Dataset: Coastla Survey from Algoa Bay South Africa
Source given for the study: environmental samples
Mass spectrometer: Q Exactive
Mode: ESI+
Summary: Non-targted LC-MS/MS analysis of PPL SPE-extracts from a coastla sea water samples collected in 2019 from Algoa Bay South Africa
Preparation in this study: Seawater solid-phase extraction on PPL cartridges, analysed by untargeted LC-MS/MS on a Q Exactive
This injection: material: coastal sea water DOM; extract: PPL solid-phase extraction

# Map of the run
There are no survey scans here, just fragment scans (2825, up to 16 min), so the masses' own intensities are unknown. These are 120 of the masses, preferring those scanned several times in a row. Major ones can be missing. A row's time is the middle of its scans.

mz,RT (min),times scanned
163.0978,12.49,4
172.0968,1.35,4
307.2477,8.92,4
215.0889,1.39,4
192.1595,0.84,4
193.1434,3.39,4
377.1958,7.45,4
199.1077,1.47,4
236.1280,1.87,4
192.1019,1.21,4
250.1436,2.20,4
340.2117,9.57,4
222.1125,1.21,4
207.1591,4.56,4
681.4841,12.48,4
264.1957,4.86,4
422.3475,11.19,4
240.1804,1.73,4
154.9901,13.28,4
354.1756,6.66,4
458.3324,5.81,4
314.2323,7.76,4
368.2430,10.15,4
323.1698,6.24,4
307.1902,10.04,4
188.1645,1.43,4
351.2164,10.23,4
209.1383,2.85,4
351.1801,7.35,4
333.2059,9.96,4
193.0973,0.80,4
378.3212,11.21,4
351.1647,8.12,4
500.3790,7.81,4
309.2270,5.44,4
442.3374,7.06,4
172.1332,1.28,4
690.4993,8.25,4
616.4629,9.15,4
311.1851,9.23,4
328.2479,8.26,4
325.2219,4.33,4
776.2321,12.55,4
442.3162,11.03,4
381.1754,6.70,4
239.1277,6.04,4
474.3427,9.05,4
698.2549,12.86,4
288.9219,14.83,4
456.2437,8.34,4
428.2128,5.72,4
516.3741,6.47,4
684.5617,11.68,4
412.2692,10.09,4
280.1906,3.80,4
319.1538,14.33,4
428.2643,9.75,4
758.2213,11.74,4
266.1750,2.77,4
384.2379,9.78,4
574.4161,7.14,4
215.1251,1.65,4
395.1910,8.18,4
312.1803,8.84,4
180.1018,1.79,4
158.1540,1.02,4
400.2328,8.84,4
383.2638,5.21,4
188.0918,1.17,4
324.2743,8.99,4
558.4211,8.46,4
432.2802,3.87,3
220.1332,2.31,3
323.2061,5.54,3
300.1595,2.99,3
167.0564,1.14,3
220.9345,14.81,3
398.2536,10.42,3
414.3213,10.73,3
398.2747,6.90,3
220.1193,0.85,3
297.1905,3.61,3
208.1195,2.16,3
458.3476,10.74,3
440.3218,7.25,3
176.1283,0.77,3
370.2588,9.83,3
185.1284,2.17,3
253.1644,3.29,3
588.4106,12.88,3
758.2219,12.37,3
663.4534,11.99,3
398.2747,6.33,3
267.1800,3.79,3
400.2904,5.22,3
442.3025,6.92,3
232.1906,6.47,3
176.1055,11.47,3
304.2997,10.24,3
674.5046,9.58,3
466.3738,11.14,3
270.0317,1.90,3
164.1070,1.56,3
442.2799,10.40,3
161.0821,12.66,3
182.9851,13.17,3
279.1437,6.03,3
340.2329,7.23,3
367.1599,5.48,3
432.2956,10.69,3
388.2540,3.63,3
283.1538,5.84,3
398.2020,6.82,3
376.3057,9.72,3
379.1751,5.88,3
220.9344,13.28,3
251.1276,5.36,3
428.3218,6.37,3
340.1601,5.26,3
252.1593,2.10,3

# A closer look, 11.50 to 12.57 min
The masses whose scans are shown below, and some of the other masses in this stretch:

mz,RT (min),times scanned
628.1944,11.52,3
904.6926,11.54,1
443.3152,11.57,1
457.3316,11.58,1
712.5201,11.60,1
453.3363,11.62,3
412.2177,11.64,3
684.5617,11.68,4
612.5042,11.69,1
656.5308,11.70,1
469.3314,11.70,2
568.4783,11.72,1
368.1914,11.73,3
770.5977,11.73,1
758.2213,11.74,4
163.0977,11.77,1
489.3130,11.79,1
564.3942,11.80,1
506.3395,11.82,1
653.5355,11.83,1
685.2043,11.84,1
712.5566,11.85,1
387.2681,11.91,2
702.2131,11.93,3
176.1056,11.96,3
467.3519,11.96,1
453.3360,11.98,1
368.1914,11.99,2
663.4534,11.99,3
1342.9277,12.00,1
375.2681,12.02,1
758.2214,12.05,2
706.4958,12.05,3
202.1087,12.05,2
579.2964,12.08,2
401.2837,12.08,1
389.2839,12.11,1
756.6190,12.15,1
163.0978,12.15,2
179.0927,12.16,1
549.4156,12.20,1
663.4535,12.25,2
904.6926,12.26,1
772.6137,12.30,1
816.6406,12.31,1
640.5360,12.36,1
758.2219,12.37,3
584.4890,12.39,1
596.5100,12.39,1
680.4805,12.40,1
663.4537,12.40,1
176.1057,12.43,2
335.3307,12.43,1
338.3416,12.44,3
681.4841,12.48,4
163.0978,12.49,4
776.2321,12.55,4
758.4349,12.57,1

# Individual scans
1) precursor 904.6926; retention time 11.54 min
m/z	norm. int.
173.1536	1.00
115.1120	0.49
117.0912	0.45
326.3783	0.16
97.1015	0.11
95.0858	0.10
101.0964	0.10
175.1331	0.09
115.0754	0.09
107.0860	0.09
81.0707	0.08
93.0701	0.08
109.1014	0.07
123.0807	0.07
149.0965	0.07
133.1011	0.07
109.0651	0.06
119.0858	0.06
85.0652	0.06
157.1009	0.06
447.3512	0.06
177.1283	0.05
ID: Ion formula probably C46H98NO15+. (p = 0.54).
Peak assignments:
- 326.3783 = C22H48N+
- 177.1283 = C12H17O+
- 175.1331 = C9H19O3+
- 173.1536 = C10H21O2+
- 157.1009 = C12H13+
- 149.0965 = C10H13O+
- 123.0807 = C8H11O+
- 119.0858 = C9H11+
- 117.0912 = C6H13O2+
- 115.1120 = C7H15O+
- 115.0754 = C6H11O2+
- 109.1014 = C8H13+
- 109.0651 = C7H9O+
- 107.0860 = C8H11+
- 101.0964 = C6H13O+
- 97.1015 = C7H13+
- 95.0858 = C7H11+
- 93.0701 = C7H9+
- 85.0652 = C5H9O+
- 81.0707 = C6H9+
Ranked candidates for C46H94O15 [M+NH4]+:
- CCCCOCC(C)OCC(C)OCC(C)OCC(C)OCC(C)OCC(C)OCC(C)OCC(C)OCC(C)OCC(C)OCC(C)OCC(C)OCC(C)OCC(C)O: 0.18
- CCCCOC(C)COC(C)COC(C)COC(C)COC(C)COC(C)COC(C)COC(C)COC(C)COC(C)COC(C)COC(C)COC(C)COC(C)CO: 0.13
- not listed: 0.69

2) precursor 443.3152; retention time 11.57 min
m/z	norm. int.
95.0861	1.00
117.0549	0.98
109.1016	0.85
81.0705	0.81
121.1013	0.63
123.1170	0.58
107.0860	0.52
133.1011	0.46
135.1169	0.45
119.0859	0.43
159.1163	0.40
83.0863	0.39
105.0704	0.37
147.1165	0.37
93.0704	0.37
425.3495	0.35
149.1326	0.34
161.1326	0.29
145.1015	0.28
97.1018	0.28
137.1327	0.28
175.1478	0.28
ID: Ion formula probably C28H43O4+. (p = 0.74).
Peak assignments:
- 175.1478 = C13H19+
- 161.1326 = C12H17+
- 159.1163 = C12H15+
- 149.1326 = C11H17+
- 147.1165 = C11H15+
- 145.1015 = C11H13+
- 137.1327 = C10H17+
- 135.1169 = C10H15+
- 123.1170 = C9H15+
- 119.0859 = C9H11+
- 117.0549 = C5H9O3+
- 109.1016 = C8H13+
- 107.0860 = C8H11+
- 105.0704 = C8H9+
- 97.1018 = C7H13+
- 95.0861 = C7H11+
- 93.0704 = C7H9+
- 83.0863 = C6H11+
- 81.0705 = C6H9+

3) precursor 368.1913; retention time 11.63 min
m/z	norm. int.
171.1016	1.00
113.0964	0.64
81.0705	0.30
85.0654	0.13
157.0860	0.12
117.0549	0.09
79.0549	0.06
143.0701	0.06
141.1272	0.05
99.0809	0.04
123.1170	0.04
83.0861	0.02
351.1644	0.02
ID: Ion C15H30NO9+, likely [M+NH4]+ of C15H26O9; structure open. (p = 0.88).
Peak assignments:
- 171.1016 = C9H15O3+ (C6H15NO6 lost)
- 157.0860 = C8H13O3+
- 143.0701 = C7H11O3+
- 141.1272 = C9H17O+
- 117.0549 = C5H9O3+
- 113.0964 = C7H13O+
- 99.0809 = C6H11O+
- 85.0654 = C5H9O+
- 81.0705 = C6H9+
- 79.0549 = C6H7+
Ranked candidates for C15H26O9 [M+NH4]+:
- 2,2-bis(ethoxycarbonyloxymethyl)butyl ethyl carbonate, CCOC(=O)OCC(CC)(COC(=O)OCC)COC(=O)OCC: 0.14
- not listed: 0.86

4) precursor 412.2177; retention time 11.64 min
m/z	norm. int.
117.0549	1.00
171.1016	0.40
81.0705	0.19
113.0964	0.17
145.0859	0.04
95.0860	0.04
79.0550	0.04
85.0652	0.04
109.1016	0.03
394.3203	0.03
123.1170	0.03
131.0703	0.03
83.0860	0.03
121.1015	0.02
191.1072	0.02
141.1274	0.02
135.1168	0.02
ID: Ion C17H34NO10+, likely [M+NH4]+ of C17H30O10; structure open. (p = 0.86).
Peak assignments:
- 171.1016 = C9H15O3+
- 145.0859 = C7H13O3+
- 117.0549 = C5H9O3+
- 113.0964 = C7H13O+
- 95.0860 = C7H11+
- 81.0705 = C6H9+
- 79.0550 = C6H7+

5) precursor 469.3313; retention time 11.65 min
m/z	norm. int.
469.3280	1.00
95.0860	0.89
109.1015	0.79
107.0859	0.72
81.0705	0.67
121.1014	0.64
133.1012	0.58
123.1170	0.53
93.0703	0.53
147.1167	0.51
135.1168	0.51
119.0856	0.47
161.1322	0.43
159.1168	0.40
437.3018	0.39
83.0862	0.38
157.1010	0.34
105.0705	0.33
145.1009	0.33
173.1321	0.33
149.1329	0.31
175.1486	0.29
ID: [M+H]+ of C30H44O4; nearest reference CC1(C(=O)O)CCC2(C)CCC3(C)C(=C2C1)CC(=O)C1C2(C)CCC(=O)C(C)(C)C2CCC13C, or a close isomer.
Peak assignments:
- 469.3280 = C30H45O4+ (precursor)
- 175.1486 = C13H19+
- 173.1321 = C13H17+
- 161.1322 = C12H17+
- 159.1168 = C12H15+
- 157.1010 = C12H13+
- 149.1329 = C11H17+
- 147.1167 = C11H15+
- 145.1009 = C11H13+
- 135.1168 = C10H15+
- 123.1170 = C9H15+
- 119.0856 = C9H11+
- 109.1015 = C8H13+
- 107.0859 = C8H11+
- 105.0705 = C8H9+
- 95.0860 = C7H11+
- 93.0703 = C7H9+
- 81.0705 = C6H9+

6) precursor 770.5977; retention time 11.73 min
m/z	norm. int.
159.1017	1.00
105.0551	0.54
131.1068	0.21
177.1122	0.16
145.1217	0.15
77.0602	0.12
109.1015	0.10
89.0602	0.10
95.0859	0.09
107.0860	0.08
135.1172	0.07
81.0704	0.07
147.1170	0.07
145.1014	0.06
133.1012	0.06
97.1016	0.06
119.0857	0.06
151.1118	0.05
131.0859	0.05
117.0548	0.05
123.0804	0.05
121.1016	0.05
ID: Low-mass fragments fit 159.1017 C8H15O3+, 151.1118 C10H15O+, 147.1170 C11H15+, 145.1014 C11H13+, 135.1172 C10H15+, 131.1068 C7H15O2+, 131.0859 C10H11+, 119.0857 C9H11+, 109.1015 C8H13+, 107.0860 C8H11+, 105.0551 C4H9O3+, 97.1016 C7H13+, 95.0859 C7H11+, 89.0602 C4H9O2+.

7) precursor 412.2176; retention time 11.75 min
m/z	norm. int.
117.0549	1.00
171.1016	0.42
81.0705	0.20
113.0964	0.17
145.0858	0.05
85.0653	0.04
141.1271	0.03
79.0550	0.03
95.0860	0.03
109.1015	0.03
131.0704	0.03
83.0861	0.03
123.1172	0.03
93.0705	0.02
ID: Ion C17H34NO10+, likely [M+NH4]+ of C17H30O10; structure open. (p = 0.87).
Peak assignments:
- 171.1016 = C9H15O3+
- 145.0858 = C7H13O3+
- 117.0549 = C5H9O3+
- 113.0964 = C7H13O+
- 81.0705 = C6H9+

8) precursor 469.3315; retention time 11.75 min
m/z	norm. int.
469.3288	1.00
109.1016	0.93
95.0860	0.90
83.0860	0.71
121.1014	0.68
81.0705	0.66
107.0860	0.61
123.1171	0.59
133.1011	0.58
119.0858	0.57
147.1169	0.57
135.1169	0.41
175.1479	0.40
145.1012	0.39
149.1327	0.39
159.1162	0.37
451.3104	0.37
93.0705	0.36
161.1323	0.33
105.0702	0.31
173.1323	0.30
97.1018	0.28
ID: Ion C30H45O4+, likely [M+H]+ of C30H44O4; structure open. (p = 0.81). Class: Prenol lipids.
Peak assignments:
- 469.3288 = C30H45O4+ (precursor)
- 175.1479 = C13H19+
- 173.1323 = C13H17+
- 161.1323 = C12H17+
- 159.1162 = C12H15+
- 149.1327 = C11H17+
- 147.1169 = C11H15+
- 145.1012 = C11H13+
- 135.1169 = C10H15+
- 123.1171 = C9H15+
- 119.0858 = C9H11+
- 109.1016 = C8H13+
- 107.0860 = C8H11+
- 105.0702 = C8H9+
- 97.1018 = C7H13+
- 95.0860 = C7H11+
- 93.0705 = C7H9+
- 83.0860 = C6H11+
- 81.0705 = C6H9+

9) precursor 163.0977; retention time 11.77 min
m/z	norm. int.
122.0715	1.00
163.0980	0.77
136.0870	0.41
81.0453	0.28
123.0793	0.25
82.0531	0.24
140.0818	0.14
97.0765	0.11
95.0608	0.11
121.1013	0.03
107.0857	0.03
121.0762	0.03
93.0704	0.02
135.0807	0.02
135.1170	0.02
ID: The ion is C8H11N4+. (p = 1.00).
Peak assignments:
- 163.0980 = C8H11N4+ (precursor)
- 136.0870 = C7H10N3+ (HCN lost)
- 123.0793 = C6H9N3+•
- 122.0715 = C6H8N3+ (C2H3N lost)
- 97.0765 = C5H9N2+ (C3H2N2 lost)
- 95.0608 = C5H7N2+ (C3H4N2 lost)
- 81.0453 = C4H5N2+ (C4H6N2 lost)

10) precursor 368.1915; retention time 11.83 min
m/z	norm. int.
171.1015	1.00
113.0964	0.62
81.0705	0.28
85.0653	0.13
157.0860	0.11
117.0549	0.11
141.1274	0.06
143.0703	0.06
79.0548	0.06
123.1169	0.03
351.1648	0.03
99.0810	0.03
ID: Ion C15H30NO9+, likely [M+NH4]+ of C15H26O9; structure open. (p = 0.88).
Peak assignments:
- 171.1015 = C9H15O3+ (C6H15NO6 lost)
- 157.0860 = C8H13O3+
- 143.0703 = C7H11O3+
- 141.1274 = C9H17O+
- 117.0549 = C5H9O3+
- 113.0964 = C7H13O+
- 85.0653 = C5H9O+
- 81.0705 = C6H9+
- 79.0548 = C6H7+
Ranked candidates for C15H26O9 [M+NH4]+:
- 2,2-bis(ethoxycarbonyloxymethyl)butyl ethyl carbonate, CCOC(=O)OCC(CC)(COC(=O)OCC)COC(=O)OCC: 0.14
- not listed: 0.86

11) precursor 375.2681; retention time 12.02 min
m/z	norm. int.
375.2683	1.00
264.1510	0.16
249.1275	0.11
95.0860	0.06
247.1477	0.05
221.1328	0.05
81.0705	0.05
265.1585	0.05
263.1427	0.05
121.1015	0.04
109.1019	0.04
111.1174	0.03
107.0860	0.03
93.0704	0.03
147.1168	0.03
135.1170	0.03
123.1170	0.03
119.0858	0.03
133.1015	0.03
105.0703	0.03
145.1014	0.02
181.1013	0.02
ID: Ion formula probably C27H35O+. (p = 0.79).
Peak assignments:
- 375.2683 = C27H35O+ (precursor)
- 265.1585 = C19H21O+ (C8H14 lost)
- 264.1510 = C19H20O+•
- 263.1427 = C19H19O+ (C8H16 lost)
- 249.1275 = C18H17O+ (C9H18 lost)
- 247.1477 = C19H19+ (C8H16O lost)
- 221.1328 = C17H17+ (C10H18O lost)
- 181.1013 = C14H13+ (C13H22O lost)
- 147.1168 = C11H15+
- 145.1014 = C11H13+
- 135.1170 = C10H15+
- 123.1170 = C9H15+
- 119.0858 = C9H11+
- 111.1174 = C8H15+
- 109.1019 = C8H13+
- 107.0860 = C8H11+
- 105.0703 = C8H9+
- 95.0860 = C7H11+
- 93.0704 = C7H9+
- 81.0705 = C6H9+

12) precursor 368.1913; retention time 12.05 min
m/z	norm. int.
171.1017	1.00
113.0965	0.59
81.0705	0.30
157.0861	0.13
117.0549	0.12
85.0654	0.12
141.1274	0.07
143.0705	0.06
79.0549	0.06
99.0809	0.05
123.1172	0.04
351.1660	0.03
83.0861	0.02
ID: Ion C15H30NO9+, likely [M+NH4]+ of C15H26O9; structure open. (p = 0.88).
Peak assignments:
- 171.1017 = C9H15O3+ (C6H15NO6 lost)
- 157.0861 = C8H13O3+
- 143.0705 = C7H11O3+
- 141.1274 = C9H17O+
- 123.1172 = C9H15+
- 117.0549 = C5H9O3+
- 113.0965 = C7H13O+
- 99.0809 = C6H11O+
- 85.0654 = C5H9O+
- 81.0705 = C6H9+
- 79.0549 = C6H7+
Ranked candidates for C15H26O9 [M+NH4]+:
- 2,2-bis(ethoxycarbonyloxymethyl)butyl ethyl carbonate, CCOC(=O)OCC(CC)(COC(=O)OCC)COC(=O)OCC: 0.14
- not listed: 0.86

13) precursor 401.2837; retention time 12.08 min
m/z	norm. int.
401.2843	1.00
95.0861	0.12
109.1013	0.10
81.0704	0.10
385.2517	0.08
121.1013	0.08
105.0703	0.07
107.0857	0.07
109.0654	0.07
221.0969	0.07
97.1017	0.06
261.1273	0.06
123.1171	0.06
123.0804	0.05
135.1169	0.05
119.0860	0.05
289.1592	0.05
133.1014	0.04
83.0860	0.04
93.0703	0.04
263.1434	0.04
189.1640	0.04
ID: Low-mass fragments fit 135.1169 C10H15+, 123.1171 C9H15+, 123.0804 C8H11O+, 119.0860 C9H11+, 109.1013 C8H13+, 107.0857 C8H11+, 105.0703 C8H9+, 95.0861 C7H11+, 93.0703 C7H9+, 83.0860 C6H11+.

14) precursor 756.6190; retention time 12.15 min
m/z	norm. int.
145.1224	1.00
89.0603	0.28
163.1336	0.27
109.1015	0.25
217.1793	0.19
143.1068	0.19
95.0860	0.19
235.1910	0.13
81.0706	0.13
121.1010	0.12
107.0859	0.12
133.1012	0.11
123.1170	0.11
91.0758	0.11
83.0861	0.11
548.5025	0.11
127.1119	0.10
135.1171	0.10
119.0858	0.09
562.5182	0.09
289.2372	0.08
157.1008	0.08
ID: Low-mass fragments fit 145.1224 C8H17O2+, 143.1068 C8H15O2+, 135.1171 C10H15+, 127.1119 C8H15O+, 123.1170 C9H15+, 119.0858 C9H11+, 109.1015 C8H13+, 107.0859 C8H11+, 95.0860 C7H11+, 91.0758 C4H11O2+.

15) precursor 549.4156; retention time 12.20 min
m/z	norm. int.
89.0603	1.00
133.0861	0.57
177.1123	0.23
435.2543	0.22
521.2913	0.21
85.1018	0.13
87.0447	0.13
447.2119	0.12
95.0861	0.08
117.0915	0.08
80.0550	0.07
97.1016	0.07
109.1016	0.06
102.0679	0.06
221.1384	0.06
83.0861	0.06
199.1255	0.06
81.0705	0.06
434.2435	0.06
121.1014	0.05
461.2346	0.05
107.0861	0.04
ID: Low-mass fragments fit 117.0915 C6H13O2+, 109.1016 C8H13+, 97.1016 C7H13+.

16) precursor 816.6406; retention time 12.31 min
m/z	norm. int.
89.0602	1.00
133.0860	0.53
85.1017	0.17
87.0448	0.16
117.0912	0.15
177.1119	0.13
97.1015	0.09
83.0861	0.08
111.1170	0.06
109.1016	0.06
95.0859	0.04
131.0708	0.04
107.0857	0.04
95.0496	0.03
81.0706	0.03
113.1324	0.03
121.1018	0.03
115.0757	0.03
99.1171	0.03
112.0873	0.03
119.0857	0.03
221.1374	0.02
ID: [M+NH4]+ of C42H86O13; a weak lead is CCCCCCCCCCCCCOCCOCCOCCOCCOCCOCCOCCOCCOCCOCCOCCOCCOCCCCC or something close to it. (p = 0.51). Class: Organooxygen compounds.
Peak assignments:
- 177.1119 = C8H17O4+
- 117.0912 = C6H13O2+
- 111.1170 = C8H15+
- 109.1016 = C8H13+
- 97.1015 = C7H13+
- 95.0859 = C7H11+
- 89.0602 = C4H9O2+
- 87.0448 = C4H7O2+
- 85.1017 = C6H13+
- 83.0861 = C6H11+

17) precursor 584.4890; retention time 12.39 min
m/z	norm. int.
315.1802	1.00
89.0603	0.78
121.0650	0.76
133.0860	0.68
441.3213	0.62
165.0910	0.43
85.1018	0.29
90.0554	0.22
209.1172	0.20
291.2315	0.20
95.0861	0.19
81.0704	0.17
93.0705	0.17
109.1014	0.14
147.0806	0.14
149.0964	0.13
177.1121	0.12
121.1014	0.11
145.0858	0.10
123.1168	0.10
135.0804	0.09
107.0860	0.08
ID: The ion is C34H66NO6+. (p = 0.93).
Peak assignments:
- 441.3213 = C25H45O6+ (C9H21N lost)
- 315.1802 = C16H27O6+
- 291.2315 = C19H31O2+
- 209.1172 = C12H17O3+
- 165.0910 = C10H13O2+
- 149.0964 = C10H13O+
- 147.0806 = C10H11O+
- 145.0858 = C7H13O3+
- 123.1168 = C9H15+
- 121.0650 = C8H9O+
- 109.1014 = C8H13+
- 107.0860 = C8H11+
- 95.0861 = C7H11+
- 93.0705 = C7H9+
- 85.1018 = C6H13+
- 81.0704 = C6H9+

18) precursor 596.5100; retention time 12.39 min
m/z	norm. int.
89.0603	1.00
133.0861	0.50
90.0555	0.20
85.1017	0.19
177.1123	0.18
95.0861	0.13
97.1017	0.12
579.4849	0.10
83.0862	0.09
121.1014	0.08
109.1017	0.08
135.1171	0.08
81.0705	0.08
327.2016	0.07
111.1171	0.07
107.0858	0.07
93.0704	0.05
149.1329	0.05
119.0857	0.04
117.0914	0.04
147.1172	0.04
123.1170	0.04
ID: [M+NH4]+ of C32H66O8; a weak lead is CCCCCCCCCCCCCCCCCCOCCOCCOCCOCCOCCOCCOCCO or something close to it. (p = 0.55). Class: Organooxygen compounds.
Peak assignments:
- 579.4849 = C32H67O8+ (NH3 lost)
- 327.2016 = C14H31O8+
- 149.1329 = C11H17+
- 147.1172 = C11H15+
- 135.1171 = C10H15+
- 123.1170 = C9H15+
- 119.0857 = C9H11+
- 117.0914 = C6H13O2+
- 111.1171 = C8H15+
- 109.1017 = C8H13+
- 107.0858 = C8H11+
- 97.1017 = C7H13+
- 95.0861 = C7H11+
- 93.0704 = C7H9+
- 85.1017 = C6H13+
- 83.0862 = C6H11+
- 81.0705 = C6H9+

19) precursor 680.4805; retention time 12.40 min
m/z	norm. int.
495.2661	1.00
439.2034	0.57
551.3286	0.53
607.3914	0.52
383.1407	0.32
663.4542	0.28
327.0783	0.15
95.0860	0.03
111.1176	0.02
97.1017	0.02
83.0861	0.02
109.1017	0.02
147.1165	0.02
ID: [M+NH4]+ of C42H63O4P, probably Tris(2,4-di-tert-butylphenyl)phosphate, CC(C)(C)c1ccc(OP(=O)(Oc2ccc(C(C)(C)C)cc2C(C)(C)C)Oc2ccc(C(C)(C)C)cc2C(C)(C)C)c(C(C)(C)C)c1. (p = 0.84). Class: Organic phosphoric acids and derivatives.
Peak assignments:
- 663.4542 = C42H64O4P+ (NH3 lost)
- 607.3914 = C38H56O4P+ (C4H11N lost)
- 551.3286 = C34H48O4P+ (C8H19N lost)
- 495.2661 = C30H40O4P+ (C12H27N lost)
- 439.2034 = C26H32O4P+
- 383.1407 = C22H24O4P+
- 327.0783 = C18H16O4P+
Ranked candidates for C42H63O4P [M+NH4]+:
- Tris(2,4-di-tert-butylphenyl)phosphate, CC(C)(C)c1ccc(OP(=O)(Oc2ccc(C(C)(C)C)cc2C(C)(C)C)Oc2ccc(C(C)(C)C)cc2C(C)(C)C)c(C(C)(C)C)c1: 0.84
- not listed: 0.16

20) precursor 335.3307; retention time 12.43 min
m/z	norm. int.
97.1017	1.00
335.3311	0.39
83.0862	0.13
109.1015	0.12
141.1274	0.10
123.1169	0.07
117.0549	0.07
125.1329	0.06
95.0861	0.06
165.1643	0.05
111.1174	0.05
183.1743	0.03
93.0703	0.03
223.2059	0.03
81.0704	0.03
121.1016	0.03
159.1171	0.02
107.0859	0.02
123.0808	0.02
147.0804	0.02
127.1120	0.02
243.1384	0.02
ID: The ion is C23H43O+. (p = 0.91).
Peak assignments:
- 335.3311 = C23H43O+ (precursor)
- 165.1643 = C12H21+ (C11H22O lost)
- 141.1274 = C9H17O+ (C14H26 lost)
- 125.1329 = C9H17+
- 123.1169 = C9H15+
- 111.1174 = C8H15+
- 109.1015 = C8H13+
- 97.1017 = C7H13+
- 95.0861 = C7H11+
- 83.0862 = C6H11+

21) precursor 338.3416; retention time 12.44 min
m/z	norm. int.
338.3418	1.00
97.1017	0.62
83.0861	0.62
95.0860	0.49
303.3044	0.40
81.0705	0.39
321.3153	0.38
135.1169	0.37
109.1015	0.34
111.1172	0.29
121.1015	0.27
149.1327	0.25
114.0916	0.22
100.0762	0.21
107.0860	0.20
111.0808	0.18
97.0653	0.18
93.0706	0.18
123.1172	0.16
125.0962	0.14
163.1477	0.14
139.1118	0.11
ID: Ion C22H44NO+, likely [M+H]+ of C22H43NO; structure open. (p = 0.98). Class: Fatty Acyls.
Peak assignments:
- 338.3418 = C22H44NO+ (precursor)
- 321.3153 = C22H41O+ (NH3 lost)
- 303.3044 = C22H39+ (H2O + NH3 lost)
- 163.1477 = C12H19+
- 149.1327 = C11H17+
- 139.1118 = C9H15O+ (C13H29N lost)
- 135.1169 = C10H15+
- 125.0962 = C8H13O+
- 123.1172 = C9H15+
- 114.0916 = C6H12NO+
- 111.1172 = C8H15+
- 111.0808 = C7H11O+
- 109.1015 = C8H13+
- 107.0860 = C8H11+
- 100.0762 = C5H10NO+
- 97.1017 = C7H13+
- 97.0653 = C6H9O+
- 95.0860 = C7H11+
- 93.0706 = C7H9+
- 83.0861 = C6H11+
- 81.0705 = C6H9+

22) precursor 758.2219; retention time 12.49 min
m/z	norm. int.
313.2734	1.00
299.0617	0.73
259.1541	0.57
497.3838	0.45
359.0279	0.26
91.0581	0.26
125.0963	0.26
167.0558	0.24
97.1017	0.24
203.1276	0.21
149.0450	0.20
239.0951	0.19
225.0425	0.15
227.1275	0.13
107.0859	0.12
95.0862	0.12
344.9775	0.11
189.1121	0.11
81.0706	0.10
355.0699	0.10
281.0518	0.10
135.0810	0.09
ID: Likely siloxane background ion. A better scan would help confirm this. (p = 0.93)

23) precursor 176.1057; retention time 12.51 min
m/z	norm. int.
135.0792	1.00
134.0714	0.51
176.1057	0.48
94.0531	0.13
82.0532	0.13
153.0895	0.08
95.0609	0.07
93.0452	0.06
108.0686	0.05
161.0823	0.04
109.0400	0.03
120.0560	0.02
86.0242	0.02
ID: Low-mass fragments fit 134.0714 C7H8N3+.

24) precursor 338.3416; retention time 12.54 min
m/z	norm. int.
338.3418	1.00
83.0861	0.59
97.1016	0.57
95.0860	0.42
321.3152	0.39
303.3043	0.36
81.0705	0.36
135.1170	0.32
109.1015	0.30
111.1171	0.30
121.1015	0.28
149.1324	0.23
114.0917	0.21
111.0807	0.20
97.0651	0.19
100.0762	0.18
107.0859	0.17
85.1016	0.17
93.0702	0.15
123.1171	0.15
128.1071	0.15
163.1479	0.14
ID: Ion C22H44NO+, likely [M+H]+ of C22H43NO; structure open. (p = 0.98). Class: Fatty Acyls.
Peak assignments:
- 338.3418 = C22H44NO+ (precursor)
- 321.3152 = C22H41O+ (NH3 lost)
- 303.3043 = C22H39+ (H2O + NH3 lost)
- 163.1479 = C12H19+
- 149.1324 = C11H17+
- 135.1170 = C10H15+
- 128.1071 = C7H14NO+
- 123.1171 = C9H15+
- 114.0917 = C6H12NO+
- 111.1171 = C8H15+
- 111.0807 = C7H11O+
- 109.1015 = C8H13+
- 107.0859 = C8H11+
- 100.0762 = C5H10NO+
- 97.1016 = C7H13+
- 97.0651 = C6H9O+
- 95.0860 = C7H11+
- 93.0702 = C7H9+
- 85.1016 = C6H13+
- 83.0861 = C6H11+
- 81.0705 = C6H9+

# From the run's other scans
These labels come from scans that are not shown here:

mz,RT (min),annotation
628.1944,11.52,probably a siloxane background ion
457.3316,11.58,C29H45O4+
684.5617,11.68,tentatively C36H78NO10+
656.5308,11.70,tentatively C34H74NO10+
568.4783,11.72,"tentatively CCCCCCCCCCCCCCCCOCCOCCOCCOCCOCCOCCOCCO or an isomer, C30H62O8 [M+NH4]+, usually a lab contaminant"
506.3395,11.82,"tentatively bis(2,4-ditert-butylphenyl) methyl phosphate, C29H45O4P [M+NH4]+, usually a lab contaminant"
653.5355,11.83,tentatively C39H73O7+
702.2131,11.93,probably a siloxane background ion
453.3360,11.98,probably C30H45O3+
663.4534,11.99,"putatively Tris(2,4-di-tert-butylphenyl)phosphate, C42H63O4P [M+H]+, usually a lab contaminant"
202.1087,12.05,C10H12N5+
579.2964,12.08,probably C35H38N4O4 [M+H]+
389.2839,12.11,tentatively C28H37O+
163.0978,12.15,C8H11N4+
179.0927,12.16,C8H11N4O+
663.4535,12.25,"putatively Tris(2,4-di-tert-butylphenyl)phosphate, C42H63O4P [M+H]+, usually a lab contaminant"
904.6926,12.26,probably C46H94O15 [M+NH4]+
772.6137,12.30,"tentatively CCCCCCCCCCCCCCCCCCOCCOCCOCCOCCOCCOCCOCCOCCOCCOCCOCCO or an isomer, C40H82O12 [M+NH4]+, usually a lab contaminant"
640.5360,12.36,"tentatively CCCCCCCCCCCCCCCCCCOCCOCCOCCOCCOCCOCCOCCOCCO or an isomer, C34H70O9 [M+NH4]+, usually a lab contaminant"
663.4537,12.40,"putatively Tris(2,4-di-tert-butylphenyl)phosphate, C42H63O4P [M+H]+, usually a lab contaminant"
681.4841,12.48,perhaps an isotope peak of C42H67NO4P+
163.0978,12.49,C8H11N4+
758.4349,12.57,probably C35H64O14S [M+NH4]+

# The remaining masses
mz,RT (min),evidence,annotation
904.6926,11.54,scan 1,tentatively C46H98NO15+
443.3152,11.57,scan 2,tentatively C28H43O4+
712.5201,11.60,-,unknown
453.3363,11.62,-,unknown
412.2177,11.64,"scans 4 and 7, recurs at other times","probably C17H30O10 [M+NH4]+ (perhaps background, or a peak's tail)"
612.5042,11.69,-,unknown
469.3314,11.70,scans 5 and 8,"tentatively CC1(C(=O)O)CCC2(C)CCC3(C)C(=C2C1)CC(=O)C1C2(C)CCC(=O)C(C)(C)C2CCC13C or an isomer, C30H44O4 [M+H]+"
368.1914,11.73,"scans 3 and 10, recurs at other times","probably C15H26O9 [M+NH4]+ (perhaps background, or a peak's tail)"
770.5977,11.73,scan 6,unknown
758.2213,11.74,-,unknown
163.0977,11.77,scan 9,C8H11N4+
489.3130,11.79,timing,"probably [M+H]+ of the molecule that gives 506.3395 (tentatively bis(2,4-ditert-butylphenyl) methyl phosphate), usually a lab contaminant"
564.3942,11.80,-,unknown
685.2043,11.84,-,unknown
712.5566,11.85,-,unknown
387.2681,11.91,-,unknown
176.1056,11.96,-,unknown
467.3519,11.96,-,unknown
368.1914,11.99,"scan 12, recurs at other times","probably C15H26O9 [M+NH4]+ (perhaps background, or a peak's tail)"
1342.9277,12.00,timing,"probably [2M+NH4]+ of the molecule that gives 663.4534 (putatively Tris(2,4-di-tert-butylphenyl)phosphate), usually a lab contaminant"
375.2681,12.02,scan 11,tentatively C27H35O+
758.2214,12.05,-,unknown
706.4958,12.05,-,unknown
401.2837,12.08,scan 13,unknown
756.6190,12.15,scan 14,unknown
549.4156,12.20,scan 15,unknown
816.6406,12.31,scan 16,"tentatively CCCCCCCCCCCCCOCCOCCOCCOCCOCCOCCOCCOCCOCCOCCOCCOCCOCCCCC or an isomer, C42H86O13 [M+NH4]+, usually a lab contaminant"
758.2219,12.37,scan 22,probably a siloxane background ion
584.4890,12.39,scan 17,C34H66NO6+
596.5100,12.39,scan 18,"tentatively CCCCCCCCCCCCCCCCCCOCCOCCOCCOCCOCCOCCOCCO or an isomer, C32H66O8 [M+NH4]+, usually a lab contaminant"
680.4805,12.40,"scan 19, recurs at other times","likely Tris(2,4-di-tert-butylphenyl)phosphate, C42H63O4P [M+NH4]+, usually a lab contaminant (perhaps background, or a peak's tail)"
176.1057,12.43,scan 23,unknown
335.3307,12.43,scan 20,C23H43O+
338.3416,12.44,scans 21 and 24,probably C22H43NO [M+H]+
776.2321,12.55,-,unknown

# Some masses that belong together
- At 11.82 min, 2 masses probably come from one molecule, tentatively bis(2,4-ditert-butylphenyl) methyl phosphate (C29H45O4P), usually a lab contaminant: 506.3395 [M+NH4]+ and 489.3130 [M+H]+.
- At 11.99 min, 2 masses probably come from one molecule, putatively Tris(2,4-di-tert-butylphenyl)phosphate (C42H63O4P), usually a lab contaminant: 663.4534 [M+H]+ and 1342.9277 [2M+NH4]+.